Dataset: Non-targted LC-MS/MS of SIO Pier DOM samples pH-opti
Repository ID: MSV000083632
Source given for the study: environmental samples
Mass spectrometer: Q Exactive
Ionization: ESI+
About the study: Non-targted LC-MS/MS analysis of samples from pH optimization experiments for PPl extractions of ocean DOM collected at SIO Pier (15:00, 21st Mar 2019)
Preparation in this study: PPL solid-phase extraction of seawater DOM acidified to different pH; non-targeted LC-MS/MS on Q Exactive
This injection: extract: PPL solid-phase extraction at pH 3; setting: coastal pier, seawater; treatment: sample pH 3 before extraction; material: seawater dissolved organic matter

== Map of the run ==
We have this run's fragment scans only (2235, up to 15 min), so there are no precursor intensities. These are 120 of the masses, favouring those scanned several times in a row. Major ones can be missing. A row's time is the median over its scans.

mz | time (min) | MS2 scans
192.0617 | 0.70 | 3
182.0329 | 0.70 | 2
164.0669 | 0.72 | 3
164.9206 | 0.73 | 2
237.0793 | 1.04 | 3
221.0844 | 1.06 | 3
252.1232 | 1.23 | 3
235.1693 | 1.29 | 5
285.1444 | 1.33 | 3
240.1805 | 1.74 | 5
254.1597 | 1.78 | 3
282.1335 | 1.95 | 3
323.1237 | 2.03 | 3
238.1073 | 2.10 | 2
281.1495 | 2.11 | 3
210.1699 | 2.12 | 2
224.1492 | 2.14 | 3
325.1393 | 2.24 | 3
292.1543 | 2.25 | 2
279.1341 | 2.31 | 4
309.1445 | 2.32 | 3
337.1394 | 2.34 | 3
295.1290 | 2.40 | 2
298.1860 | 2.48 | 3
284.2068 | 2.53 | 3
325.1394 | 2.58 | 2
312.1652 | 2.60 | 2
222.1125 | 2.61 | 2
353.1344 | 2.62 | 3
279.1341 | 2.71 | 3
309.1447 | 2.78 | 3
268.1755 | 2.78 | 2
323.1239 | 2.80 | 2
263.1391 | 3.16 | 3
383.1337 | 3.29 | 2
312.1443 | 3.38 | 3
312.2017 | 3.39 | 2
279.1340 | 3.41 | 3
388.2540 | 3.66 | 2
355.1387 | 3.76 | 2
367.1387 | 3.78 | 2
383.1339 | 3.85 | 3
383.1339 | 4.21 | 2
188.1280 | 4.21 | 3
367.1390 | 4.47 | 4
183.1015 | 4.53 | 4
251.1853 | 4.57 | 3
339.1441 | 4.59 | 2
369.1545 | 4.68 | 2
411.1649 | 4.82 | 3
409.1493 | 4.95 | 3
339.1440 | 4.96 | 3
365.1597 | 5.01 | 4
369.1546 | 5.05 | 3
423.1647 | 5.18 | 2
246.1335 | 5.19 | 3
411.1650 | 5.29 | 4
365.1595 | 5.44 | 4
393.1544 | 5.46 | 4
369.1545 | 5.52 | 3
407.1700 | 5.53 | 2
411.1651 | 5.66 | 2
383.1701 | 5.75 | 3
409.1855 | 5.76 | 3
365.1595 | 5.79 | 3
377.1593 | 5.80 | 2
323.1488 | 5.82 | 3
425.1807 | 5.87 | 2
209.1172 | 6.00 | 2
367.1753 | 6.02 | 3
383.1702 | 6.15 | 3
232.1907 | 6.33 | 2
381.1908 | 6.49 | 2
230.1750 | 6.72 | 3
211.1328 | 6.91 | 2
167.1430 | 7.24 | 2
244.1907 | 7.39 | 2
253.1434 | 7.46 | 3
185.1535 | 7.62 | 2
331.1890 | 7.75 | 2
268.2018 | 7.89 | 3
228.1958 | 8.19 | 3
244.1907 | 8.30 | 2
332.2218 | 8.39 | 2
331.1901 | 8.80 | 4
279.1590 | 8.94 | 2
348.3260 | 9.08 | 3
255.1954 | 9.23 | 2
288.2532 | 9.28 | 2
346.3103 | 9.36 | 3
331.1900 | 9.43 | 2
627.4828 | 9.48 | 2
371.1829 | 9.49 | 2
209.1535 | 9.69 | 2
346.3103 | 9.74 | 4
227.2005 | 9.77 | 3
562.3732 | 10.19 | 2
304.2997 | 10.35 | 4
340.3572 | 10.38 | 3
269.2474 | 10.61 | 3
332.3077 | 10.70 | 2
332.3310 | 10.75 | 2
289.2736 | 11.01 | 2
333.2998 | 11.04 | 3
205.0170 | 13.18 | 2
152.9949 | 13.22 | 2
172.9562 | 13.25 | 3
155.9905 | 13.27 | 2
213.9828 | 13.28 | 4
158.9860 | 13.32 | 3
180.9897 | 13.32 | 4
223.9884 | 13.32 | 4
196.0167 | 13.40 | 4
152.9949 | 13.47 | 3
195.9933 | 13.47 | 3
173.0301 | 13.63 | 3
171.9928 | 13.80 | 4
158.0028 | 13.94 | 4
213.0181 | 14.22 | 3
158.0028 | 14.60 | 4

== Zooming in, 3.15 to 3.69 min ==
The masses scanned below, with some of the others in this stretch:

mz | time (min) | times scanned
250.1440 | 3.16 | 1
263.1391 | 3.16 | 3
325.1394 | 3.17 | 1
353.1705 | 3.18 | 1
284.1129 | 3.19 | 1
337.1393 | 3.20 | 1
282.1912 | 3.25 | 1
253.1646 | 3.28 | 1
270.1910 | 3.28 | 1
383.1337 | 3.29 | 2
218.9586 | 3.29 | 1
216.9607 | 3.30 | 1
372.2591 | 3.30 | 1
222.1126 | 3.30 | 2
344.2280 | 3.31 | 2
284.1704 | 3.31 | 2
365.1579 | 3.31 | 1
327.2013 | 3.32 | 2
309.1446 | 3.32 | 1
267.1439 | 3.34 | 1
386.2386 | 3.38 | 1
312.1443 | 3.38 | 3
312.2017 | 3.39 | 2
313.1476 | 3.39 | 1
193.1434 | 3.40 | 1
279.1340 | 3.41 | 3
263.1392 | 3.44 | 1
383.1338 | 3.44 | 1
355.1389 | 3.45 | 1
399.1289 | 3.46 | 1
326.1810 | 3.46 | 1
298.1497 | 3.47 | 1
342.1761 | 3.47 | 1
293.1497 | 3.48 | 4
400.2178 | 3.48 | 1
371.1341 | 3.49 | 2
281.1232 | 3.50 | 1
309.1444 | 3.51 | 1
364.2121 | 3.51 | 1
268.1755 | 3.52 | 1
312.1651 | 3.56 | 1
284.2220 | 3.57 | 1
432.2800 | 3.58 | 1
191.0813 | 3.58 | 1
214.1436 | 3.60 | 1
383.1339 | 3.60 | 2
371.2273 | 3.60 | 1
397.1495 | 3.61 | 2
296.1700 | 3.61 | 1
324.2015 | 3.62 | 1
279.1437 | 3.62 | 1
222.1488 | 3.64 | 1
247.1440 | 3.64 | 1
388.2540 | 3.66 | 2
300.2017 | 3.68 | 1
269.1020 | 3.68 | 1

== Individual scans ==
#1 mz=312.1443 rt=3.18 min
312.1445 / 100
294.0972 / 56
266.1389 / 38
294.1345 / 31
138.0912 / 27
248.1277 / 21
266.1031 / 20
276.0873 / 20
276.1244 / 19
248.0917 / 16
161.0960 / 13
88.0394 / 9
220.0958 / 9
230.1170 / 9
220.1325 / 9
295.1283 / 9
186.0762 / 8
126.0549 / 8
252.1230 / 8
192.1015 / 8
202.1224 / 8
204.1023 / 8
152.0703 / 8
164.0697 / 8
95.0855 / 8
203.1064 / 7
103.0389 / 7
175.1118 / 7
Likely formula C15H21NO6 ([M+H]+, ion C15H22NO6+). Confidence 0.86.
Candidates for C15H21NO6 [M+H]+, with the chance of each:
Domoic acid, CC(=CC=CC(C)C(=O)O)C1CNC(C(=O)O)C1CC(=O)O: 0.41
not listed: 0.59
Fragment ions:
m/z 88.0394 C3H6NO2+
m/z 95.0855 C7H11+
m/z 103.0389 C4H7O3+
m/z 126.0549 C6H8NO2+
m/z 138.0912 C8H12NO+
m/z 152.0703 C8H10NO2+
m/z 161.0960 C11H13O+
m/z 164.0697 C9H10NO2+
m/z 175.1118 C12H15O+
m/z 186.0762 C8H12NO4+
m/z 192.1015 C11H14NO2+
m/z 202.1224 C13H16NO+
m/z 203.1064 C13H15O2+
m/z 204.1023 C12H14NO2+
m/z 220.0958 C12H14NO3+
m/z 220.1325 C13H18NO2+
m/z 230.1170 C14H16NO2+
m/z 248.0917 C13H14NO4+
m/z 248.1277 C14H18NO3+
m/z 252.1230 C13H18NO4+
m/z 266.1389 C14H20NO4+
m/z 312.1445 C15H22NO6+ precursor

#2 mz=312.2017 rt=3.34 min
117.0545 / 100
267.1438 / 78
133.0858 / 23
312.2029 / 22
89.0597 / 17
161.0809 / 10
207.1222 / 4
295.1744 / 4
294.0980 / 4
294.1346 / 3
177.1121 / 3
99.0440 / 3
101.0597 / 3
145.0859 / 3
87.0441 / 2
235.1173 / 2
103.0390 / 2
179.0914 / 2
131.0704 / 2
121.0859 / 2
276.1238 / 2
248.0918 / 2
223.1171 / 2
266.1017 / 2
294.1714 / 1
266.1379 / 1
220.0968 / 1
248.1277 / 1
Likely formula C13H26O7 ([M+NH4]+, ion C13H30NO7+). Confidence 0.91.
Candidates for C13H26O7 [M+NH4]+, with the chance of each:
CCOCCOCCOCCOCCOCC(=O)OC: 0.08
CCOC(=O)CCOCCOCCOCCOCCO: 0.07
not listed: 0.85
Fragment ions:
m/z 89.0597 C4H9O2+
m/z 117.0545 C5H9O3+
m/z 133.0858 C6H13O3+
m/z 161.0809 C7H13O4+
m/z 207.1222 C9H19O5+
m/z 267.1438 C11H23O7+
m/z 312.2029 C13H30NO7+ precursor

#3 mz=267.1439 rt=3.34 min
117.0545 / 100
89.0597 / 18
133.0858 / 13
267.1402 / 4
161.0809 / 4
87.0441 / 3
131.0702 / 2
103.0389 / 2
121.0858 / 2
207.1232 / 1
Likely formula C11H22O7 ([M+H]+, ion C11H23O7+). Confidence 1.00. Likely class: Carboxylic acids and derivatives.
Candidates for C11H22O7 [M+H]+, with the chance of each:
COC(=O)COCCOCCOCCOCCO: 0.37
not listed: 0.63
Fragment ions:
m/z 89.0597 C4H9O2+
m/z 117.0545 C5H9O3+
m/z 133.0858 C6H13O3+

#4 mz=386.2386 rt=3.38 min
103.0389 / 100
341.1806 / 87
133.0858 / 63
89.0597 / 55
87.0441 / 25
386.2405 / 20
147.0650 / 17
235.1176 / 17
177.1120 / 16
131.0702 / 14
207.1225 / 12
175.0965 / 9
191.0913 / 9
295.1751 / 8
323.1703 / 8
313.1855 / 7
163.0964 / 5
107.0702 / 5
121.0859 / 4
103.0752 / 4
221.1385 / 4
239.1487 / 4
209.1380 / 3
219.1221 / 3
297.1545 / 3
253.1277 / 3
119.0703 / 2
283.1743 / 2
Likely formula C16H32O9 ([M+NH4]+, ion C16H36NO9+). Confidence 0.97.
Candidates for C16H32O9 [M+NH4]+, with the chance of each:
CCOC(=O)COCCOCCOCCOCCOCCOCCO: 0.14
not listed: 0.86
Fragment ions:
m/z 87.0441 C4H7O2+
m/z 89.0597 C4H9O2+
m/z 103.0389 C4H7O3+
m/z 103.0752 C5H11O2+
m/z 107.0702 C4H11O3+
m/z 121.0859 C5H13O3+
m/z 131.0702 C6H11O3+
m/z 133.0858 C6H13O3+
m/z 147.0650 C6H11O4+
m/z 163.0964 C7H15O4+
m/z 175.0965 C8H15O4+
m/z 177.1120 C8H17O4+
m/z 191.0913 C8H15O5+
m/z 207.1225 C9H19O5+
m/z 295.1751 C13H27O7+
m/z 313.1855 C13H29O8+
m/z 323.1703 C14H27O8+
m/z 341.1806 C14H29O9+
m/z 386.2405 C16H36NO9+ precursor

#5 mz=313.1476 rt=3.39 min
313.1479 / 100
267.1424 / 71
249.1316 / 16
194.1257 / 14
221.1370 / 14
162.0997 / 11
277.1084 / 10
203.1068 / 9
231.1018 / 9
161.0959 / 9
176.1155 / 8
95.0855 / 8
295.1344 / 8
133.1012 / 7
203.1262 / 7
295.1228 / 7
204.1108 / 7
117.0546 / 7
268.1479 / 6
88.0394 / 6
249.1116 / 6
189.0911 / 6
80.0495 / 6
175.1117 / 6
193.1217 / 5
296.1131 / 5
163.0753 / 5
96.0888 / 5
The ion is C15H22NO6+. What was isolated is the M+1 isotope of that ion.

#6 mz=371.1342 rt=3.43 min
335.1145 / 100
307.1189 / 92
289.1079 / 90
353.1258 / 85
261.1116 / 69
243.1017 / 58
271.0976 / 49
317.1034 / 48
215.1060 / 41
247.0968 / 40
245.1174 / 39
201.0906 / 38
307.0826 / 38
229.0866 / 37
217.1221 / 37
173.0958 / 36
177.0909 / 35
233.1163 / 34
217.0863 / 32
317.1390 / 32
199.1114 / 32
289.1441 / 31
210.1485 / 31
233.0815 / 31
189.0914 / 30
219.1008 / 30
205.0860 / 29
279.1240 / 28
Likely formula C17H22O9 ([M+H]+, ion C17H23O9+). Confidence 0.96.
Fragment ions:
m/z 173.0958 C12H13O+
m/z 177.0909 C11H13O2+
m/z 189.0914 C12H13O2+
m/z 199.1114 C14H15O+
m/z 201.0906 C13H13O2+
m/z 205.0860 C12H13O3+
m/z 215.1060 C14H15O2+
m/z 217.0863 C13H13O3+
m/z 217.1221 C14H17O2+
m/z 219.1008 C13H15O3+
m/z 229.0866 C14H13O3+
m/z 233.0815 C13H13O4+
m/z 233.1163 C14H17O3+
m/z 243.1017 C15H15O3+
m/z 245.1174 C15H17O3+
m/z 247.0968 C14H15O4+
m/z 261.1116 C15H17O4+

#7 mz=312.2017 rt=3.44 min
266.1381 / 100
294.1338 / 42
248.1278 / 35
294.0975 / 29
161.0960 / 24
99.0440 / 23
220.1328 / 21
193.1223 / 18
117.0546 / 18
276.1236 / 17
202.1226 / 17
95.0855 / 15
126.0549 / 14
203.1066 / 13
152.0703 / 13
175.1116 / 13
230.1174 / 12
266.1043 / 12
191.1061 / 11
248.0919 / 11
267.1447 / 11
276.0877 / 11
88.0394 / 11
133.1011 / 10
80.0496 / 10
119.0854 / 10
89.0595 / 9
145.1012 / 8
The ion is C13H30NO7+. A better scan would help confirm this.

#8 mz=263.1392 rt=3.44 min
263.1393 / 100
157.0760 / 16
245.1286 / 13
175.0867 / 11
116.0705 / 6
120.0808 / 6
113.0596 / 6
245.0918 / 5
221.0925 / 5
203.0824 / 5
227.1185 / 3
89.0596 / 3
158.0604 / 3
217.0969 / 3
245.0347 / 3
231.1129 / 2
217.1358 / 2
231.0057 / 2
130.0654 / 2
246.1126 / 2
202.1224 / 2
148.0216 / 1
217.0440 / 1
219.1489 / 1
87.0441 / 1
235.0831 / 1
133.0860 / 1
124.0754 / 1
The ion is C14H19N2O3+. Confidence 0.99.
Fragment ions:
m/z 87.0441 C4H7O2+
m/z 113.0596 C6H9O2+
m/z 116.0705 C5H10NO2+
m/z 120.0808 C8H10N+
m/z 124.0754 C7H10NO+
m/z 130.0654 C9H8N+
m/z 157.0760 C10H9N2+
m/z 158.0604 C10H8NO+
m/z 175.0867 C10H11N2O+
m/z 202.1224 C13H16NO+
m/z 217.0969 C12H13N2O2+
m/z 219.1489 C13H19N2O+
m/z 221.0925 C11H13N2O3+
m/z 227.1185 C14H15N2O+
m/z 231.1129 C13H15N2O2+
m/z 245.1286 C14H17N2O2+
m/z 246.1126 C14H16NO3+
m/z 263.1393 C14H19N2O3+ precursor

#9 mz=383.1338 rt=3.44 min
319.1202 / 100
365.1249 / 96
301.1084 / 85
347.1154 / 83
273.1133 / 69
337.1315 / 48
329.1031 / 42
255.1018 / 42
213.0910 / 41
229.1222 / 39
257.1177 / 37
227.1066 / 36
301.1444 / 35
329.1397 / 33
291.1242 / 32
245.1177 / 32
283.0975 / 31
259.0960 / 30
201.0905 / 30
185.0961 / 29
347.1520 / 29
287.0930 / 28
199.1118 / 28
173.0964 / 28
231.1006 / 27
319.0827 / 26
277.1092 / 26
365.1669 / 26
Likely formula C18H22O9 ([M+H]+, ion C18H23O9+).

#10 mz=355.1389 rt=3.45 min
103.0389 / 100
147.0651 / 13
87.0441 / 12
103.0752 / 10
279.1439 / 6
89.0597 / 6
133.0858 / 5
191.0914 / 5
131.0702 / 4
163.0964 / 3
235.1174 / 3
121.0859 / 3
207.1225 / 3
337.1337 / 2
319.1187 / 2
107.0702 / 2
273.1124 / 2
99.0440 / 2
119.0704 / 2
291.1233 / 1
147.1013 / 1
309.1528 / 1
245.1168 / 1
Likely formula C17H22O8 ([M+H]+, ion C17H23O8+). A better scan would help confirm this. Confidence 0.85.
Fragment ions:
m/z 87.0441 C4H7O2+
m/z 89.0597 C4H9O2+
m/z 103.0389 C4H7O3+
m/z 103.0752 C5H11O2+
m/z 133.0858 C6H13O3+
m/z 147.0651 C6H11O4+
m/z 191.0914 C8H15O5+

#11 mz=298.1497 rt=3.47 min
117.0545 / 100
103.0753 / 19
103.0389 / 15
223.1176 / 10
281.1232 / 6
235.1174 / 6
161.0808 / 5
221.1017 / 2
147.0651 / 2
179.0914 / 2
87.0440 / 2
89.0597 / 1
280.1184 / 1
The ion is C11H24NO8+. Confidence 1.00. Likely class: Carboxylic acids and derivatives.
Fragment ions:
m/z 103.0389 C4H7O3+
m/z 103.0753 C5H11O2+
m/z 117.0545 C5H9O3+
m/z 161.0808 C7H13O4+
m/z 223.1176 C9H19O6+
m/z 235.1174 C10H19O6+
m/z 281.1232 C11H21O8+

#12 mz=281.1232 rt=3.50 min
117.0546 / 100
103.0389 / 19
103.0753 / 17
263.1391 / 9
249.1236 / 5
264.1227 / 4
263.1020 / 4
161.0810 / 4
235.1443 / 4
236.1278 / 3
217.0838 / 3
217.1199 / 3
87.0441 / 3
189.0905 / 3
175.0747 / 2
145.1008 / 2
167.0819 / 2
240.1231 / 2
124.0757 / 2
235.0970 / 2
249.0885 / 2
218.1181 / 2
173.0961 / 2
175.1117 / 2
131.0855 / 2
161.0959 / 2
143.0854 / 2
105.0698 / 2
Tentatively COC(=O)COCCOCCOCCOCC(=O)O or a related isomer (C11H20O8, [M+H]+). Confidence 0.51.
Candidates for C11H20O8 [M+H]+, with the chance of each:
COC(=O)COCCOCCOCCOCC(=O)O: 0.27
not listed: 0.73
Fragment ions:
m/z 103.0389 C4H7O3+
m/z 103.0753 C5H11O2+
m/z 117.0546 C5H9O3+

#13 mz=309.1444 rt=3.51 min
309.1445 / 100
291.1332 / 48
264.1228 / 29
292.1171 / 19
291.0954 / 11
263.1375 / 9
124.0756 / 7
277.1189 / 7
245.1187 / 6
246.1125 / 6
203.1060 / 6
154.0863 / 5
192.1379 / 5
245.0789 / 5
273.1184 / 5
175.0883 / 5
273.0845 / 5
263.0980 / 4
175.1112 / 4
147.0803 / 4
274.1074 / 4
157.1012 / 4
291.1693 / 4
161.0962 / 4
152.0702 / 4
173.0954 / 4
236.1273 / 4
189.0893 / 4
The ion is C15H21N2O5+. Confidence 0.99.
Fragment ions:
m/z 124.0756 C7H10NO+
m/z 147.0803 C10H11O+
m/z 152.0702 C8H10NO2+
m/z 154.0863 C8H12NO2+
m/z 157.1012 C12H13+
m/z 161.0962 C11H13O+
m/z 173.0954 C12H13O+
m/z 175.1112 C12H15O+
m/z 192.1379 C12H18NO+
m/z 203.1060 C13H15O2+
m/z 236.1273 C13H18NO3+
m/z 246.1125 C14H16NO3+
m/z 264.1228 C14H18NO4+
m/z 274.1074 C15H16NO4+
m/z 277.1189 C14H17N2O4+
m/z 291.1332 C15H19N2O4+
m/z 292.1171 C15H18NO5+
m/z 309.1445 C15H21N2O5+ precursor

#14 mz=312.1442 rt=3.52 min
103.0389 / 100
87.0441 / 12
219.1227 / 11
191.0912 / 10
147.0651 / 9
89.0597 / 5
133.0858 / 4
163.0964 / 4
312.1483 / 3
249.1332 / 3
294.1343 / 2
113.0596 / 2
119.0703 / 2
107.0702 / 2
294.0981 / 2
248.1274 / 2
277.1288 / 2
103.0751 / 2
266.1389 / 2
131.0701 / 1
The ion is C15H22NO6+. Confidence 0.96.
Fragment ions:
m/z 87.0441 C4H7O2+
m/z 89.0597 C4H9O2+
m/z 103.0389 C4H7O3+
m/z 133.0858 C6H13O3+
m/z 147.0651 C6H11O4+
m/z 191.0912 C8H15O5+
m/z 219.1227 C10H19O5+

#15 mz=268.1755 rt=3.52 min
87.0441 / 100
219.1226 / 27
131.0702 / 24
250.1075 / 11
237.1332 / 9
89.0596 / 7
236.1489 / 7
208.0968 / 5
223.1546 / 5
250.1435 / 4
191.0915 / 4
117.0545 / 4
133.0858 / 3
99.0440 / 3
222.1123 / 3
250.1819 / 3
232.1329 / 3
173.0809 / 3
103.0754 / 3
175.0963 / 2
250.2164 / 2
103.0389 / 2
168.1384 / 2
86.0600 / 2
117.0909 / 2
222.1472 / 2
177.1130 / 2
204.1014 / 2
Likely formula C11H22O6 ([M+NH4]+, ion C11H26NO6+). Confidence 0.96.
Candidates for C11H22O6 [M+NH4]+, with the chance of each:
methyl 3-[2-[2-(2-methoxyethoxy)ethoxy]ethoxy]propanoate, COCCOCCOCCOCCC(=O)OC: 0.12
not listed: 0.88
Fragment ions:
m/z 87.0441 C4H7O2+
m/z 89.0596 C4H9O2+
m/z 131.0702 C6H11O3+
m/z 219.1226 C10H19O5+
m/z 223.1546 C10H23O5+
m/z 236.1489 C10H22NO5+
m/z 237.1332 C10H21O6+

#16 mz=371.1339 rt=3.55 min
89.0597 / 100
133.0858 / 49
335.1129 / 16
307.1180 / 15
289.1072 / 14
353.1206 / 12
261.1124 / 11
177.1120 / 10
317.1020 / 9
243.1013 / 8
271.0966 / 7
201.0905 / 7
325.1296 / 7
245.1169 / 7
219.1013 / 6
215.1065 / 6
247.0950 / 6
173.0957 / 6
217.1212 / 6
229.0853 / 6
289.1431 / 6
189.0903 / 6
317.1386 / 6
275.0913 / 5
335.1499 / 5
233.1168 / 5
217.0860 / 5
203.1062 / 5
Likely formula C17H22O9 ([M+H]+, ion C17H23O9+). Confidence 0.90.
Fragment ions:
m/z 89.0597 C4H9O2+
m/z 133.0858 C6H13O3+
m/z 173.0957 C12H13O+
m/z 177.1120 C8H17O4+
m/z 189.0903 C12H13O2+
m/z 201.0905 C13H13O2+
m/z 203.1062 C13H15O2+
m/z 215.1065 C14H15O2+
m/z 217.0860 C13H13O3+
m/z 217.1212 C14H17O2+
m/z 219.1013 C13H15O3+
m/z 229.0853 C14H13O3+
m/z 233.1168 C14H17O3+
m/z 243.1013 C15H15O3+
m/z 245.1169 C15H17O3+
m/z 261.1124 C15H17O4+
m/z 271.0966 C16H15O4+
m/z 275.0913 C15H15O5+
m/z 289.1072 C16H17O5+
m/z 307.1180 C16H19O6+
m/z 317.1020 C17H17O6+
m/z 335.1129 C17H19O7+

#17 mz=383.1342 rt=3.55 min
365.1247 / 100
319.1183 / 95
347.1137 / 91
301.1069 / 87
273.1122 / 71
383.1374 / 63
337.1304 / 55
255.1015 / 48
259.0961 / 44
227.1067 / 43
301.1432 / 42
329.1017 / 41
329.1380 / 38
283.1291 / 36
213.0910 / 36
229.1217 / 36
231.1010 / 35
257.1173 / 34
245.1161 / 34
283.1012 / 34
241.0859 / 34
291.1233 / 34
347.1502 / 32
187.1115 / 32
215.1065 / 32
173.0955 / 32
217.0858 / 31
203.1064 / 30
Tentative formulas, best first: C19H27O4S2+ 0.32; C19H19N4O5+ 0.24. Losses from the precursor: 2 H2O to 347.1137, 3 H2O to 329.1017, CH2O2 + H2O to 319.1183. Low-mass fragments fit 173.0955 C12H13O+.

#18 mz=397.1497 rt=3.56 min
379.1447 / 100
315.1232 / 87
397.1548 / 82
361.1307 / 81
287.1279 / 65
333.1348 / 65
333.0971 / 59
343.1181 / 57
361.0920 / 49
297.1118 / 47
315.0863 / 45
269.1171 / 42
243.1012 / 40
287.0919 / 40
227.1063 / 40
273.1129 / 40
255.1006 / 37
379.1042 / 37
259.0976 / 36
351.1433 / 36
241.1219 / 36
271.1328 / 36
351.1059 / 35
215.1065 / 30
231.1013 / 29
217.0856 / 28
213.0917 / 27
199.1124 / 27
Losses from the precursor: CH2O2 to 351.1433, 3 H2O to 343.1181, C6H12O6 to 217.0856.

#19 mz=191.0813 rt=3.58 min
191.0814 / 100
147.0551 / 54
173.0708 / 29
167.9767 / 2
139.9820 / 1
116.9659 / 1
The ion is C10H11N2O2+. Confidence 1.00.
Candidates for C10H10N2O2 [M+H]+, with the chance of each:
3-(2-Hydroxyethyl)quinazolin-4(3H)-one, O=c1c2ccccc2ncn1CCO: 0.10
not listed: 0.90
Fragment ions:
m/z 147.0551 C8H7N2O+
m/z 173.0708 C10H9N2O+
m/z 191.0814 C10H11N2O2+ precursor

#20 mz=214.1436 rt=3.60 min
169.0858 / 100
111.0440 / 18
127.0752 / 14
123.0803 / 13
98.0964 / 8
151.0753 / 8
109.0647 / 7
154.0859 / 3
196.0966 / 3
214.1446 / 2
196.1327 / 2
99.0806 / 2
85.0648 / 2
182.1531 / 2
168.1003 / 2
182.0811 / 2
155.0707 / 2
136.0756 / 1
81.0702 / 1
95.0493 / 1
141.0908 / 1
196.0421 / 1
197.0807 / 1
The ion is C11H20NO3+. Confidence 0.99.
Fragment ions:
m/z 98.0964 C6H12N+
m/z 109.0647 C7H9O+
m/z 111.0440 C6H7O2+
m/z 123.0803 C8H11O+
m/z 127.0752 C7H11O2+
m/z 151.0753 C9H11O2+
m/z 169.0858 C9H13O3+
m/z 214.1446 C11H20NO3+ precursor

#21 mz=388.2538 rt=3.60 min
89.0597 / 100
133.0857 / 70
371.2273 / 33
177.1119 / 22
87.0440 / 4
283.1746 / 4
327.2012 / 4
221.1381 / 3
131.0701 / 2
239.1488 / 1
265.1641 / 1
Best structure, with high confidence: Octaethylene glycol, OCCOCCOCCOCCOCCOCCOCCOCCO (C16H34O9, [M+NH4]+). Confidence 0.92.
Candidates for C16H34O9 [M+NH4]+, with the chance of each:
Octaethylene glycol, OCCOCCOCCOCCOCCOCCOCCOCCO: 0.92
not listed: 0.08
Fragment ions:
m/z 87.0440 C4H7O2+
m/z 89.0597 C4H9O2+ (piece *CCOCCO)
m/z 133.0857 C6H13O3+ (piece *CCOCCOCCO)
m/z 177.1119 C8H17O4+ (piece *CCOCCOCCOCCO)
m/z 371.2273 C16H35O9+

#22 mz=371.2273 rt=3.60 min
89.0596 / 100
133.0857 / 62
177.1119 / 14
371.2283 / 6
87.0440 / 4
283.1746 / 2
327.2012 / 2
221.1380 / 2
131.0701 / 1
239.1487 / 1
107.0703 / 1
Appears at about the same time as scan 21, and together they fit one molecule, C16H34O9, as [M+NH4]+ there and [M+H]+ here. That would make the ion C16H35O9+.
Fragment ions:
m/z 87.0440 C4H7O2+
m/z 89.0596 C4H9O2+
m/z 133.0857 C6H13O3+
m/z 177.1119 C8H17O4+
m/z 371.2283 C16H35O9+ precursor

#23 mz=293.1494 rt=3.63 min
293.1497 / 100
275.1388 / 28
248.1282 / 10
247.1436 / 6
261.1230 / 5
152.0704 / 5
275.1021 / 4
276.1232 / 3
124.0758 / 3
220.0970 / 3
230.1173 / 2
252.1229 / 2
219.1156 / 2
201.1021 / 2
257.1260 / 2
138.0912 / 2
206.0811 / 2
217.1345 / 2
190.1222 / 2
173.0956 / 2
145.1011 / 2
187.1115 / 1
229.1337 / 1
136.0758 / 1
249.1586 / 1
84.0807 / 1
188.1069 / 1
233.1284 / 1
Likely formula C15H20N2O4 ([M+H]+, ion C15H21N2O4+). Confidence 0.73.
Candidates for C15H20N2O4 [M+H]+, with the chance of each:
Bripiodionen, CC(C)C1OC(=C2C(=O)C(CC(N)=O)N=C2O)C=CC1C: 0.05
Epiderstatin, CC1CC(C)C(O)=NC1=CC(=O)CC1CC(=O)N=C(O)C1: 0.05
not listed: 0.90
Fragment ions:
m/z 84.0807 C5H10N+
m/z 124.0758 C7H10NO+
m/z 136.0758 C8H10NO+
m/z 138.0912 C8H12NO+
m/z 145.1011 C11H13+
m/z 152.0704 C8H10NO2+
m/z 173.0956 C12H13O+
m/z 187.1115 C13H15O+
m/z 188.1069 C12H14NO+
m/z 190.1222 C12H16NO+
m/z 201.1021 C12H13N2O+
m/z 206.0811 C11H12NO3+
m/z 220.0970 C12H14NO3+
m/z 229.1337 C14H17N2O+
m/z 230.1173 C14H16NO2+
m/z 233.1284 C13H17N2O2+
m/z 247.1436 C14H19N2O2+
m/z 248.1282 C14H18NO3+
m/z 249.1586 C14H21N2O2+
m/z 252.1229 C13H18NO4+
m/z 261.1230 C14H17N2O3+
m/z 275.1388 C15H19N2O3+
m/z 276.1232 C15H18NO4+
m/z 293.1497 C15H21N2O4+ precursor

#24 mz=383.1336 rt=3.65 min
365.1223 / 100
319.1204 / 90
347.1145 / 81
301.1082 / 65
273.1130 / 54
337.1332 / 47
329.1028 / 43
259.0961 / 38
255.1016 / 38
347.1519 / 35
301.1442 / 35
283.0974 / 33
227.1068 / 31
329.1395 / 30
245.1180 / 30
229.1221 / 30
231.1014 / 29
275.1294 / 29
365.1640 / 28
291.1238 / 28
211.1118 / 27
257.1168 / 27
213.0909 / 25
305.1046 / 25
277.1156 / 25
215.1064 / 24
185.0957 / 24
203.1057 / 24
Losses from the precursor: H2O to 365.1223, 3 H2O to 329.1028.

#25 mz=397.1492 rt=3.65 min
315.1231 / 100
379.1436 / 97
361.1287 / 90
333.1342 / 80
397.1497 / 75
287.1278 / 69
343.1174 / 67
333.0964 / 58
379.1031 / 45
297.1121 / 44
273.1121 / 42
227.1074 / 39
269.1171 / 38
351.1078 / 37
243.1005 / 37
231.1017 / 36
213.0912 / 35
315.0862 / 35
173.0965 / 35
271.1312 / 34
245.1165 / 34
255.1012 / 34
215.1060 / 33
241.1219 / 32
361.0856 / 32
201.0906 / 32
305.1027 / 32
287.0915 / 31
Likely formula C19H24O9 ([M+H]+, ion C19H25O9+). Confidence 0.97.
Fragment ions:
m/z 173.0965 C12H13O+
m/z 201.0906 C13H13O2+
m/z 213.0912 C14H13O2+
m/z 215.1060 C14H15O2+
m/z 227.1074 C15H15O2+
m/z 231.1017 C14H15O3+
m/z 241.1219 C16H17O2+
m/z 243.1005 C15H15O3+
m/z 245.1165 C15H17O3+
m/z 255.1012 C16H15O3+
m/z 269.1171 C17H17O3+
m/z 273.1121 C16H17O4+
m/z 287.0915 C16H15O5+
m/z 287.1278 C17H19O4+
m/z 297.1121 C18H17O4+
m/z 315.0862 C17H15O6+
m/z 315.1231 C18H19O5+
m/z 333.0964 C17H17O7+
m/z 343.1174 C19H19O6+
m/z 351.1078 C17H19O8+
m/z 361.1287 C19H21O7+
m/z 397.1497 C19H25O9+ precursor

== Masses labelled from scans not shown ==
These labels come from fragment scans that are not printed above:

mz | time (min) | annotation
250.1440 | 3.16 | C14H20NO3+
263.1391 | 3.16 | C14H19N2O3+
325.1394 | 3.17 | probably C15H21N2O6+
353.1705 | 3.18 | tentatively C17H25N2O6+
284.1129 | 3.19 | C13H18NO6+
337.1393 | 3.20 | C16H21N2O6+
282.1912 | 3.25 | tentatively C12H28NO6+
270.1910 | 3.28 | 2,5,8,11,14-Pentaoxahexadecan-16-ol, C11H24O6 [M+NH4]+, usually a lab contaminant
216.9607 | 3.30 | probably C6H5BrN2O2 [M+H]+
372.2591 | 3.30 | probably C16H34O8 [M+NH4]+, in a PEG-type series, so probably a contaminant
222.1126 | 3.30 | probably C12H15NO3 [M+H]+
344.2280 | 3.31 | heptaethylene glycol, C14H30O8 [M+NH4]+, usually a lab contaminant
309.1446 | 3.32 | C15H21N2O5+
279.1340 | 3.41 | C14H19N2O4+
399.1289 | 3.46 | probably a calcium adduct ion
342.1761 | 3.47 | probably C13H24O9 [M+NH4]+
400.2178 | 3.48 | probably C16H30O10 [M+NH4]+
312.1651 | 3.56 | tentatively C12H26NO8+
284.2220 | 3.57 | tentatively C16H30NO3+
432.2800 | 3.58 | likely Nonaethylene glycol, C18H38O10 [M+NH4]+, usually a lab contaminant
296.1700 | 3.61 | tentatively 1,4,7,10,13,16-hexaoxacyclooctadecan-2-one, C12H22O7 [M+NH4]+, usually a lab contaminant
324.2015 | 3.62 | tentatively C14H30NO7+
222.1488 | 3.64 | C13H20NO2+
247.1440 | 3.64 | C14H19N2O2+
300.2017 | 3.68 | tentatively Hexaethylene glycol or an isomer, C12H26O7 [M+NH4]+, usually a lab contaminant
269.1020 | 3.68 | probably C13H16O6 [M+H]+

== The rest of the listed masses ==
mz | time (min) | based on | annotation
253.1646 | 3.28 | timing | probably [M+H]+ of the molecule that gives 270.1910 (2,5,8,11,14-Pentaoxahexadecan-16-ol), usually a lab contaminant
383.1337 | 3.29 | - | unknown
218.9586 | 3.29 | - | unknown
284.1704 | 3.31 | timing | probably [M+NH4]+ of the molecule that gives 267.1439 (C11H22O7), in a PEG-type series, so probably a contaminant
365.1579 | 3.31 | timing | probably [M+K]+ of the molecule that gives 344.2280 (heptaethylene glycol), usually a lab contaminant
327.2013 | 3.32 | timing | probably [M+H]+ of the molecule that gives 344.2280 (heptaethylene glycol), usually a lab contaminant
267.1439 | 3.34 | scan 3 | probably C11H22O7 [M+H]+, in a PEG-type series, so probably a contaminant
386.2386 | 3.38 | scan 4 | probably C16H32O9 [M+NH4]+
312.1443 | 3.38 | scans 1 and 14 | probably C15H21NO6 [M+H]+
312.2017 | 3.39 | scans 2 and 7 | probably C13H26O7 [M+NH4]+, in a PEG-type series, so probably a contaminant
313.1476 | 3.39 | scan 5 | perhaps an isotope peak of C15H22NO6+
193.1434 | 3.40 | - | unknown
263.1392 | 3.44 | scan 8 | C14H19N2O3+
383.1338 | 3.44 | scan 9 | probably C18H22O9 [M+H]+
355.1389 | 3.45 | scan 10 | probably C17H22O8 [M+H]+
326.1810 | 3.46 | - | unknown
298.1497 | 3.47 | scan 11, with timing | probably [M+NH4]+ of the molecule that gives 281.1232 (tentatively COC(=O)COCCOCCOCCOCC(=O)O or an isomer), usually a lab contaminant
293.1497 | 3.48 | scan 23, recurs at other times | probably C15H20N2O4 [M+H]+ (perhaps background, or a peak's tail)
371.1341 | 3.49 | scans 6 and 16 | probably C17H22O9 [M+H]+
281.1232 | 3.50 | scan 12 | tentatively COC(=O)COCCOCCOCCOCC(=O)O or an isomer, C11H20O8 [M+H]+, usually a lab contaminant
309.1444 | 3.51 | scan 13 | C15H21N2O5+
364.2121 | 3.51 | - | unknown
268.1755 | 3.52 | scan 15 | probably C11H22O6 [M+NH4]+, in a PEG-type series, so probably a contaminant
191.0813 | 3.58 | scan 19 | C10H11N2O2+
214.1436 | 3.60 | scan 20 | C11H20NO3+
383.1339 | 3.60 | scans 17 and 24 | unknown
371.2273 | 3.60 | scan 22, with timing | probably [M+H]+ of the molecule that gives 388.2540 (Octaethylene glycol), usually a lab contaminant
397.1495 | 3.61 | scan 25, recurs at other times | probably C19H24O9 [M+H]+ (perhaps background, or a peak's tail)
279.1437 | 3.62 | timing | probably [M+H]+ of the molecule that gives 296.1700 (tentatively 1,4,7,10,13,16-hexaoxacyclooctadecan-2-one), usually a lab contaminant
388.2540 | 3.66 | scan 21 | Octaethylene glycol, C16H34O9 [M+NH4]+, usually a lab contaminant

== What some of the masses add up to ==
- At 3.28 min, 2 masses probably come from one molecule, 2,5,8,11,14-Pentaoxahexadecan-16-ol (C11H24O6), usually a lab contaminant: 270.1910 [M+NH4]+ and 253.1646 [M+H]+.
- At 3.31 min, 3 masses probably come from one molecule, heptaethylene glycol (C14H30O8), usually a lab contaminant: 344.2280 [M+NH4]+, 327.2013 [M+H]+ and 365.1579 [M+K]+.
- At 3.34 min, 2 masses probably come from one molecule, C11H22O7, in a PEG-type series, so probably a contaminant: 267.1439 [M+H]+ and 284.1704 [M+NH4]+.
- At 3.50 min, 2 masses probably come from one molecule, tentatively COC(=O)COCCOCCOCCOCC(=O)O or an isomer (C11H20O8), usually a lab contaminant: 281.1232 [M+H]+ and 298.1497 [M+NH4]+.
- At 3.61 min, 2 masses probably come from one molecule, tentatively 1,4,7,10,13,16-hexaoxacyclooctadecan-2-one (C12H22O7), usually a lab contaminant: 296.1700 [M+NH4]+ and 279.1437 [M+H]+.
- At 3.66 min, 2 masses probably come from one molecule, Octaethylene glycol (C16H34O9), usually a lab contaminant: 388.2540 [M+NH4]+ and 371.2273 [M+H]+.